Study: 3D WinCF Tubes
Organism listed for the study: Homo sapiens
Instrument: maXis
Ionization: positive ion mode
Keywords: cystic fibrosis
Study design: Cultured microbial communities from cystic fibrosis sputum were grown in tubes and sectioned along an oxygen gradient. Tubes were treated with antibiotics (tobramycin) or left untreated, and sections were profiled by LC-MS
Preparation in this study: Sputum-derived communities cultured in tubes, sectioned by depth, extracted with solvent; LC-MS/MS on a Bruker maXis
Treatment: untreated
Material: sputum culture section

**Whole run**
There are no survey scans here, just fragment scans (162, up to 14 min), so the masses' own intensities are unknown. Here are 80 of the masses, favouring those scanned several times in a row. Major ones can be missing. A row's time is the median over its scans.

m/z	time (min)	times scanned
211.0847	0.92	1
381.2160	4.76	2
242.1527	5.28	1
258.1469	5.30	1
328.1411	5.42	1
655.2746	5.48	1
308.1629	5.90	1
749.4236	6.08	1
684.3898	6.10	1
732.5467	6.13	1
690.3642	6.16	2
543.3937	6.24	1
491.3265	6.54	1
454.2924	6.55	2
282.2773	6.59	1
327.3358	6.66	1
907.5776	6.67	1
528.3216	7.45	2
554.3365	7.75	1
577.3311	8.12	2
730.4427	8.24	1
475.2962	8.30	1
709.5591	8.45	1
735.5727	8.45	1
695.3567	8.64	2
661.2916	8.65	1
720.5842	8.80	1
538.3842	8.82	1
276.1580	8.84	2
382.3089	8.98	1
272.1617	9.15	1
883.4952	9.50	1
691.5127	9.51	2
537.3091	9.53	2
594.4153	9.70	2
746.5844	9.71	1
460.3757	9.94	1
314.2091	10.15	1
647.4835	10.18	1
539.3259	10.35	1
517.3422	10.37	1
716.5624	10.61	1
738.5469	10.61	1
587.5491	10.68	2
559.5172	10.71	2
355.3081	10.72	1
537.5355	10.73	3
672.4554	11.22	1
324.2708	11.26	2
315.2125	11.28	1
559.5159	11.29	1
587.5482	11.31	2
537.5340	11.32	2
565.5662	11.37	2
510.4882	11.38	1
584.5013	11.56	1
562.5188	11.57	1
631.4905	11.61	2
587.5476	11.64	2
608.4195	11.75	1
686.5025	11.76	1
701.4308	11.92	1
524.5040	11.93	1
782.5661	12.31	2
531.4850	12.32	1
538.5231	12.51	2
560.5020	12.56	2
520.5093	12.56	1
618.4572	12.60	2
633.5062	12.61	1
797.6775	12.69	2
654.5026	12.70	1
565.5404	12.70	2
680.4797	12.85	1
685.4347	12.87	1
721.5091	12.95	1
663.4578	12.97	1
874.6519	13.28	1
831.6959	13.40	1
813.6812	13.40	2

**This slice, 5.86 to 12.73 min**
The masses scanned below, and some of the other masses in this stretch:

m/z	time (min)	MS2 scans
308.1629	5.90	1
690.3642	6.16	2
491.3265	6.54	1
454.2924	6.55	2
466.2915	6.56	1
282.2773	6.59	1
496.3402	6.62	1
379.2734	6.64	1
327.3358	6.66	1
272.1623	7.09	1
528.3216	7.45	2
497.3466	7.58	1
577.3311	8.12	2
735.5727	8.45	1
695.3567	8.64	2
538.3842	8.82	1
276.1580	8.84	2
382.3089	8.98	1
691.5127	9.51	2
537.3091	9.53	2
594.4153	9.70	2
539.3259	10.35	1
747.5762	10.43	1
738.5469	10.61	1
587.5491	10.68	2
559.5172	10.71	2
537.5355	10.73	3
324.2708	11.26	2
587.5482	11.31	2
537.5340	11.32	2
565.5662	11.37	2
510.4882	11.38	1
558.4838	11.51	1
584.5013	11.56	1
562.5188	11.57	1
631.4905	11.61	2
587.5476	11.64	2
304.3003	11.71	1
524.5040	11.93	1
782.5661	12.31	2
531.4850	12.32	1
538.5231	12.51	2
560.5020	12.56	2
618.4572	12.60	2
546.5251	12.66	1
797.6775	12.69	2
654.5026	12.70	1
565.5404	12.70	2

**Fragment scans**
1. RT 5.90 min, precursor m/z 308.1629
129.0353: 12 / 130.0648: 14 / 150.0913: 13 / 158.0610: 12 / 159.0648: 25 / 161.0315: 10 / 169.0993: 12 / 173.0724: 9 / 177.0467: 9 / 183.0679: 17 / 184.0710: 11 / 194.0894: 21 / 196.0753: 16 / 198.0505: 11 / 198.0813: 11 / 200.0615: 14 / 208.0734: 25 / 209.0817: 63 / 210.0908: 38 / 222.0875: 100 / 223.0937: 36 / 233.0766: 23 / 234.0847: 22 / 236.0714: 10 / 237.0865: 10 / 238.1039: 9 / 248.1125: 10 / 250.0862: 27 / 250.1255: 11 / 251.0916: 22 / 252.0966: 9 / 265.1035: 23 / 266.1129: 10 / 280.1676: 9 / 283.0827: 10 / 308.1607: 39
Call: Tentative composition C18H23NNaO2+. Another ion of the same compound would help confirm this.
Fragment ions: 130.0648 = C9H8N+; 150.0913 = C9H12NO+; 184.0710 = C10H11NNaO+; 196.0753 = C13H10NO+; 198.0505 = C10H9NNaO2+; 208.0734 = C12H11NNaO+; 210.0908 = C14H12NO+; 222.0875 = C13H13NNaO+ loss of C5H10O; 237.0865 = C14H14NaO2+ loss of C4H9N; 266.1129 = C15H17NNaO2+ loss of C3H6; 280.1676 = C17H23NNaO+ loss of CO; 308.1607 = C18H23NNaO2+ (precursor)

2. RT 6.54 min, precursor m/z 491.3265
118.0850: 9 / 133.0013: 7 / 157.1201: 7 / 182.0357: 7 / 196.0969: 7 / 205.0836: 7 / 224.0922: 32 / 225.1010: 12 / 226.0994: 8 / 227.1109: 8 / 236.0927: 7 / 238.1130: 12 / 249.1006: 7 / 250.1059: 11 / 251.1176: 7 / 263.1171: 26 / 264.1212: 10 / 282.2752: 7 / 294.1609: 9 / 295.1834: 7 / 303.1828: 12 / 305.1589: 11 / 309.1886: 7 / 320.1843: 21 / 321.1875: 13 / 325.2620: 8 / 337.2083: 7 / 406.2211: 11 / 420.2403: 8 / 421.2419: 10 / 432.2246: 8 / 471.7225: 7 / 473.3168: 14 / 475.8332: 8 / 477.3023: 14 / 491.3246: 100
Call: Neutral losses: H2O to 473.3168. Low-mass fragments fit 118.0850 C5H12NO2+. Formula: undetermined. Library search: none.

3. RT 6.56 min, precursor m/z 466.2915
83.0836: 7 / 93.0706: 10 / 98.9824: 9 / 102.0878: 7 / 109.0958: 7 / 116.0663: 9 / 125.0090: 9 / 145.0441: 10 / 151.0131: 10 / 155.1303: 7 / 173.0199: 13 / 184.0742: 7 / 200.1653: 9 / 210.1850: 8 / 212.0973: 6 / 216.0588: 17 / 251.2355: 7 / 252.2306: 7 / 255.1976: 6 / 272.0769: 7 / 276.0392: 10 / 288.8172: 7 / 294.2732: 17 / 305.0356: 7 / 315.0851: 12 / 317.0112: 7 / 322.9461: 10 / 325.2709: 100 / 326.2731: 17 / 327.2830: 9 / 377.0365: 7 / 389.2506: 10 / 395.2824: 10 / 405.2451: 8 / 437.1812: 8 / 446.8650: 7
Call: The ion is C22H45NO7P+. Class: Glycerophospholipids.
Fragment ions: 93.0706 = C7H9+; 173.0199 = C3H10O6P+; 200.1653 = C11H22NO2+; 210.1850 = C13H24NO+; 251.2355 = C17H31O+; 252.2306 = C16H30NO+; 325.2709 = C20H37O3+

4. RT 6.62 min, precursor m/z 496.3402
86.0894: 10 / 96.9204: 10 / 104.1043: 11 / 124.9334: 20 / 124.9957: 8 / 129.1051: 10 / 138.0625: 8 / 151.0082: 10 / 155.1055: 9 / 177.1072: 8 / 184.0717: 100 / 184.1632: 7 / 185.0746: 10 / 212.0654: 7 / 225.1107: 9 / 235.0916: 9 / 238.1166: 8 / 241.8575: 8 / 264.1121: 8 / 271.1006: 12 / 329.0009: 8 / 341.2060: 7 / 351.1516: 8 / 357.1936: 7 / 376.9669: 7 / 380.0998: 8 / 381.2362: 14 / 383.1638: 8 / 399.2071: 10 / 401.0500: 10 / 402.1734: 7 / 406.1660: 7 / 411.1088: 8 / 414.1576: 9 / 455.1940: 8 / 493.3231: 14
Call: The ion is C24H51NO7P+.
Fragment ions: 155.1055 = C9H15O2+; 184.0717 = C5H15NO4P+; 225.1107 = C12H17O4+; 341.2060 = C15H34O6P+; 381.2362 = C18H38O6P+

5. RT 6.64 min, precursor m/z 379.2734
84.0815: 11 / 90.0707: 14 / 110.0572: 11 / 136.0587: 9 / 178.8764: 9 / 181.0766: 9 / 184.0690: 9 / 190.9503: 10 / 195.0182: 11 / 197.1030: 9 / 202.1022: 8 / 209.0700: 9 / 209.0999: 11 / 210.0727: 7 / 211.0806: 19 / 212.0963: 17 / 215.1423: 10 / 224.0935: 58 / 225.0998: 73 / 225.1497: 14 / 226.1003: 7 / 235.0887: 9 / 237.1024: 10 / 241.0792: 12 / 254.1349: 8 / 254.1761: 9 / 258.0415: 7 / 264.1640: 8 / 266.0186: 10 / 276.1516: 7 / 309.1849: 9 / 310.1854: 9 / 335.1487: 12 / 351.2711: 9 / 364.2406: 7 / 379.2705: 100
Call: C25H35N2O+; most likely C25H34N2O as [M+H]+. No structure assigned.

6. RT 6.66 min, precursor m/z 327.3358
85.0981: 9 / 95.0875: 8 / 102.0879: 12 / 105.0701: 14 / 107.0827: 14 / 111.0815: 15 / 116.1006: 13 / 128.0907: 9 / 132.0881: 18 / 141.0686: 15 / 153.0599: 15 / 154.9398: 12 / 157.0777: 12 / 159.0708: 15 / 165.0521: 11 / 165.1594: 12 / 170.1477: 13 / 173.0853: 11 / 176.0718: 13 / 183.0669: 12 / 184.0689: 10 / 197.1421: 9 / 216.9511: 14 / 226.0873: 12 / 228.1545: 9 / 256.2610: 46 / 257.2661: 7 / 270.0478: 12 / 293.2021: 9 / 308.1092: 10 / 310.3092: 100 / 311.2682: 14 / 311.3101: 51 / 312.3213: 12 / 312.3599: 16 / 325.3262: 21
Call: C20H43N2O+; most likely C20H42N2O as [M+H]+. No structure assigned. Some main peaks are unassigned, so the spectrum may be mixed.

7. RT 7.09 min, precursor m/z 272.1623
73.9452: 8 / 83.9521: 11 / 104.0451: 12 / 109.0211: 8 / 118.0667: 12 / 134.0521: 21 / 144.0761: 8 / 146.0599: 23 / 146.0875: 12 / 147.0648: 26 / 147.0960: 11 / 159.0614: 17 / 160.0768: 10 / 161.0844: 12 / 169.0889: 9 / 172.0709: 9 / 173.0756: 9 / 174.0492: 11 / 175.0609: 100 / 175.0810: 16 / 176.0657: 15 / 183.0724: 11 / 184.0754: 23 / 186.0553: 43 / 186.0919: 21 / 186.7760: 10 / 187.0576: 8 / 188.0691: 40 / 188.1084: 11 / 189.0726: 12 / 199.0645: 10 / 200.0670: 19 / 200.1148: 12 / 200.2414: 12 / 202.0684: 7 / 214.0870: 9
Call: Formula candidates: C17H22NO2+ 0.36. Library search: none.

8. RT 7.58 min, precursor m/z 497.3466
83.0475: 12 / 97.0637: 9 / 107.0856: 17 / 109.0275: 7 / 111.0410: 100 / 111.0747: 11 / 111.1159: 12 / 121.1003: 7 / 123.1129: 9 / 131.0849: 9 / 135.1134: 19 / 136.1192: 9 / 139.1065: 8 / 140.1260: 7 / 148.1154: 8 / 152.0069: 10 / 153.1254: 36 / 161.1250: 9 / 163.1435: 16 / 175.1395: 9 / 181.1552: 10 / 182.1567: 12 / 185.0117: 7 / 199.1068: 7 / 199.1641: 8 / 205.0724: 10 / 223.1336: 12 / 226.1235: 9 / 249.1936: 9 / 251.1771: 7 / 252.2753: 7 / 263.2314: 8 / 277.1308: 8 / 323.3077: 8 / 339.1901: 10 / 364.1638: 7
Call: Low-mass fragments fit 131.0849 C10H11+, 111.1159 C8H15+, 107.0856 C8H11+. Formula: undetermined. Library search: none.

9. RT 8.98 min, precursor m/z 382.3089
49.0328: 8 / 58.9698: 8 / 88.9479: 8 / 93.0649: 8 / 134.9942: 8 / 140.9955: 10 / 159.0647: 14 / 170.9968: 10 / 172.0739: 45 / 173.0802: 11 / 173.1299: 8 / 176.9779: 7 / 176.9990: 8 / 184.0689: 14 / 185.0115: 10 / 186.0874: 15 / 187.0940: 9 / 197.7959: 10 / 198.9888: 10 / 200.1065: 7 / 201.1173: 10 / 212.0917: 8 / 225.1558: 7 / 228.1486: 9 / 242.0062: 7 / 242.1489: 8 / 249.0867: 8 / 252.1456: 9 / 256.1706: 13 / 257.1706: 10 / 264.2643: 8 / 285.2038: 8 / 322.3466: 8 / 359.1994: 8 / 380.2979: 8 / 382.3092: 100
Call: Tentative composition C26H40NO+. This scan alone may not settle the call.

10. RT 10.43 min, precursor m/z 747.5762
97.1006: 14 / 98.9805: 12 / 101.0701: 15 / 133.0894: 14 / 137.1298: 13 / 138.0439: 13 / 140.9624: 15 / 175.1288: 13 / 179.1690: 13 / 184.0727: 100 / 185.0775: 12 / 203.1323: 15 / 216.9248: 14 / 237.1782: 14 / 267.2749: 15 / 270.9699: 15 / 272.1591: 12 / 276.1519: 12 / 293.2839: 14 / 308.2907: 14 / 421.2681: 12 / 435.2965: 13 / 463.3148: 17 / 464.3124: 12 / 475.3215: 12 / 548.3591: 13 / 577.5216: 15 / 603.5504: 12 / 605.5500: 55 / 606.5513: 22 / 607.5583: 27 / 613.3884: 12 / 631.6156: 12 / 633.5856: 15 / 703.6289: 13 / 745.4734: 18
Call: Low-mass fragments fit 101.0701 C4H9N2O+, 97.1006 C7H13+. Formula: undetermined. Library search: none.

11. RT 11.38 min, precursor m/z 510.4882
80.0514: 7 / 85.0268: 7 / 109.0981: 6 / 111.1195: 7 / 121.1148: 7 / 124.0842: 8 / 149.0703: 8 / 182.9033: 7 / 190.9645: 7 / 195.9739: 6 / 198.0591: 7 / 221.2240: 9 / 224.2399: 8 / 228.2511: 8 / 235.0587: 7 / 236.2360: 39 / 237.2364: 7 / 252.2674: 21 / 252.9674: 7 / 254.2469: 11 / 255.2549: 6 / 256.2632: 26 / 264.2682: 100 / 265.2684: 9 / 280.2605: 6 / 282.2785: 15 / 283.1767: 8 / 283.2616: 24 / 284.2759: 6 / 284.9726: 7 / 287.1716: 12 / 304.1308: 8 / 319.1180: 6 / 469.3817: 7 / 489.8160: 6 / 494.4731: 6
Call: ceramide; Cer 32:1;O2; C32H63NO3; [M+H]+.
Fragment ions: 85.0268 = C4H5O2+; 221.2240 = C16H29+; 236.2360 = C16H30N+; 252.2674 = C17H34N+; 254.2469 = C16H32NO+; 256.2632 = C16H34NO+; 264.2682 = C18H34N+; 280.2605 = C18H34NO+; 282.2785 = C18H36NO+; 283.2616 = C18H35O2+

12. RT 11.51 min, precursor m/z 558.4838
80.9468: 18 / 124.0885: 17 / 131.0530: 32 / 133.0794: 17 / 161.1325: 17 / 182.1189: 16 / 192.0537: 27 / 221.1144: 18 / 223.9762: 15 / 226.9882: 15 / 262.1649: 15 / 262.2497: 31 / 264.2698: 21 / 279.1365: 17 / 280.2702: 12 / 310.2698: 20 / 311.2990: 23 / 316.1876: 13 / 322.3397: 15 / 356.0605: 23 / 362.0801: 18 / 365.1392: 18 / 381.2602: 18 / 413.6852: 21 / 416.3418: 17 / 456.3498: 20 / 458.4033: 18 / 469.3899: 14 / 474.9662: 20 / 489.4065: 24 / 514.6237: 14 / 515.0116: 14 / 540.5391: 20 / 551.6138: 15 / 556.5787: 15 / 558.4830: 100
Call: The ion is C34H65NNaO3+. Another ion of the same compound would help confirm this. Some main peaks are unassigned, so the spectrum may be mixed.

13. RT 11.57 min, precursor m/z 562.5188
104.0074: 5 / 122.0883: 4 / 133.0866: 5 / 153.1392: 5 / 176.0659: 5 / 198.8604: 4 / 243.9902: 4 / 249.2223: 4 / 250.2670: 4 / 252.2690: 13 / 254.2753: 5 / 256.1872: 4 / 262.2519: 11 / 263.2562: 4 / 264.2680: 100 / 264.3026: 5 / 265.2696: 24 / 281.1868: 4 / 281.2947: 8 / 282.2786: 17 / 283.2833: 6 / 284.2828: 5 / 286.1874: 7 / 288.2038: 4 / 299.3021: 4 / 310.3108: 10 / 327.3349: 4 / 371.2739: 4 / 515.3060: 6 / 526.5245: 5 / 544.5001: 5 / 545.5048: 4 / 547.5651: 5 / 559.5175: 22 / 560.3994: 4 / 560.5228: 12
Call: The fragments point to ceramide: Cer 18:1;O2/18:2, C36H67NO3, [M+H]+.
Fragment ions: 249.2223 = C17H29O+; 252.2690 = C17H34N+; 262.2519 = C18H32N+; 264.2680 = C18H34N+; 282.2786 = C18H36NO+; 310.3108 = C20H40NO+

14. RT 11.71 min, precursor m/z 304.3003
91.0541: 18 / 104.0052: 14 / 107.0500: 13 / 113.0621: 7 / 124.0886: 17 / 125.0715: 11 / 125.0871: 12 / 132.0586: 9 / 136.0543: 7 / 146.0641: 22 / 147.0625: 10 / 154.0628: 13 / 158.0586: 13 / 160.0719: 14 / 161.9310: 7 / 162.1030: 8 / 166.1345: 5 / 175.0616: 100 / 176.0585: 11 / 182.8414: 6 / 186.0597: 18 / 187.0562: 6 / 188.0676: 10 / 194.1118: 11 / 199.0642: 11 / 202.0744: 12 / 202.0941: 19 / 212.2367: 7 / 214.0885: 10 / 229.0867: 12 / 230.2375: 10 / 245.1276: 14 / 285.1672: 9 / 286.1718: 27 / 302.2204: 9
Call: Tentative composition C21H38N+. This spectrum alone may not be enough to confirm it. Some main peaks are unassigned, so the spectrum may be mixed.

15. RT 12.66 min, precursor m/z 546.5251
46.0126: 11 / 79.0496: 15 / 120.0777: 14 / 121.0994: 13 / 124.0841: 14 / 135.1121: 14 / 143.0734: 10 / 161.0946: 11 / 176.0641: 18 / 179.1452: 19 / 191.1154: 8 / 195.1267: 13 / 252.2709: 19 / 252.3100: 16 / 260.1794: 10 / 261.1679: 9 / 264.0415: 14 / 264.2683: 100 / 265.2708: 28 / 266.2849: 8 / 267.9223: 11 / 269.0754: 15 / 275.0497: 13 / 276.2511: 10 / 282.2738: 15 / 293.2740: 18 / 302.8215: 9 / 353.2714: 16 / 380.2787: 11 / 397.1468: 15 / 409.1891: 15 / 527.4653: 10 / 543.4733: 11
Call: Fragments are those of a ceramide. Mass fits Cer 18:1;O2/18:1, C36H69NO3, as [M+H-H2O]+. Double-bond positions are not determined.
Fragment ions: 121.0994 = C9H13+; 161.0946 = C11H13O+; 264.2683 = C18H34N+; 266.2849 = C18H36N+

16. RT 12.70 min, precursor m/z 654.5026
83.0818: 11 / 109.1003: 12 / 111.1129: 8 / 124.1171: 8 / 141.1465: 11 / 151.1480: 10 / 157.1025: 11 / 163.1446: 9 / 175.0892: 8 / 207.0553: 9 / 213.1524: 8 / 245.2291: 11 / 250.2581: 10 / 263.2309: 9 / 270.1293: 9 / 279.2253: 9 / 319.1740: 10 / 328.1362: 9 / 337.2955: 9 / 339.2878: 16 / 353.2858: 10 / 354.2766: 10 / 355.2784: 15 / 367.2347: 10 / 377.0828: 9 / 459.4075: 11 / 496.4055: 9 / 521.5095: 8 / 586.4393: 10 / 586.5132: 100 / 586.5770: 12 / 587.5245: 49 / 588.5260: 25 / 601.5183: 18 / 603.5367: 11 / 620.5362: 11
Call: Neutral losses: C5H8 to 586.4393. Low-mass fragments fit 151.1480 C11H19+. Formula: undetermined. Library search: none.

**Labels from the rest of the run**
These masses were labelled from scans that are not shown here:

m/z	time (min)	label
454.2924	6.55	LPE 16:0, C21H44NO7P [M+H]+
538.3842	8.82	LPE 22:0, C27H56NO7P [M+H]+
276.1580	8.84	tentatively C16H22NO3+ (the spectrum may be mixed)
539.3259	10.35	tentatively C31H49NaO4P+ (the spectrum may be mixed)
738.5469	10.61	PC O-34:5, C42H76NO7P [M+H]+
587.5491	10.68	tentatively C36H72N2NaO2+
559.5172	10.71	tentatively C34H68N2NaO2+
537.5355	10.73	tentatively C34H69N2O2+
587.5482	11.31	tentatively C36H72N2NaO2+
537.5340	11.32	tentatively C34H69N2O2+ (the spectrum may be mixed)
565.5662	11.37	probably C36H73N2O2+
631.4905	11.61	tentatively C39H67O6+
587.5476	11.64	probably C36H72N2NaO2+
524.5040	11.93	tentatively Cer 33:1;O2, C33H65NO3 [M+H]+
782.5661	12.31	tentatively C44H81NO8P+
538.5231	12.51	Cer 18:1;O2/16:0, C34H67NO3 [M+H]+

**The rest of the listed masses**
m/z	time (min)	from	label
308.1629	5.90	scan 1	tentatively C18H23NNaO2+
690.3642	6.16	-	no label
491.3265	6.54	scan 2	no label
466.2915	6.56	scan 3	C22H45NO7P+
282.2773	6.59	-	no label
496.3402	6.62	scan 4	C24H51NO7P+
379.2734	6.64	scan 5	probably C25H34N2O [M+H]+
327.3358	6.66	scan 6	probably C20H42N2O [M+H]+ (the spectrum may be mixed)
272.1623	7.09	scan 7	no label
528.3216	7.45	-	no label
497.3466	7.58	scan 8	no label
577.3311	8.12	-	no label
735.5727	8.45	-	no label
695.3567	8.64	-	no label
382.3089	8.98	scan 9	tentatively C26H40NO+
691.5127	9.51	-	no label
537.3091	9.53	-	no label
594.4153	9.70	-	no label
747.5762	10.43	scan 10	no label
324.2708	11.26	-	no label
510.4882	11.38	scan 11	Cer 32:1;O2, C32H63NO3 [M+H]+
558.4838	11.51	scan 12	probably C34H65NNaO3+ (the spectrum may be mixed)
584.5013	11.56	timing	probably [M+Na]+ of the molecule that gives 562.5188 (Cer 18:1;O2/18:2)
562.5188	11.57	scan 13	Cer 18:1;O2/18:2, C36H67NO3 [M+H]+
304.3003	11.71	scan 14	tentatively C21H38N+ (the spectrum may be mixed)
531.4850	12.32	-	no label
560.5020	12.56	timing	probably [M+Na]+ of the molecule that gives 538.5231 (Cer 18:1;O2/16:0)
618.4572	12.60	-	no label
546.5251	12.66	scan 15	Cer 18:1;O2/18:1, C36H69NO3 [M+H-H2O]+
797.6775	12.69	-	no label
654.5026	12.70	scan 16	no label
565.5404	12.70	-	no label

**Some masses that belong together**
- At 11.57 min, 2 masses probably come from one molecule, Cer 18:1;O2/18:2 (C36H67NO3): 562.5188 [M+H]+ and 584.5013 [M+Na]+.
- At 12.51 min, 2 masses probably come from one molecule, Cer 18:1;O2/16:0 (C34H67NO3): 538.5231 [M+H]+ and 560.5020 [M+Na]+.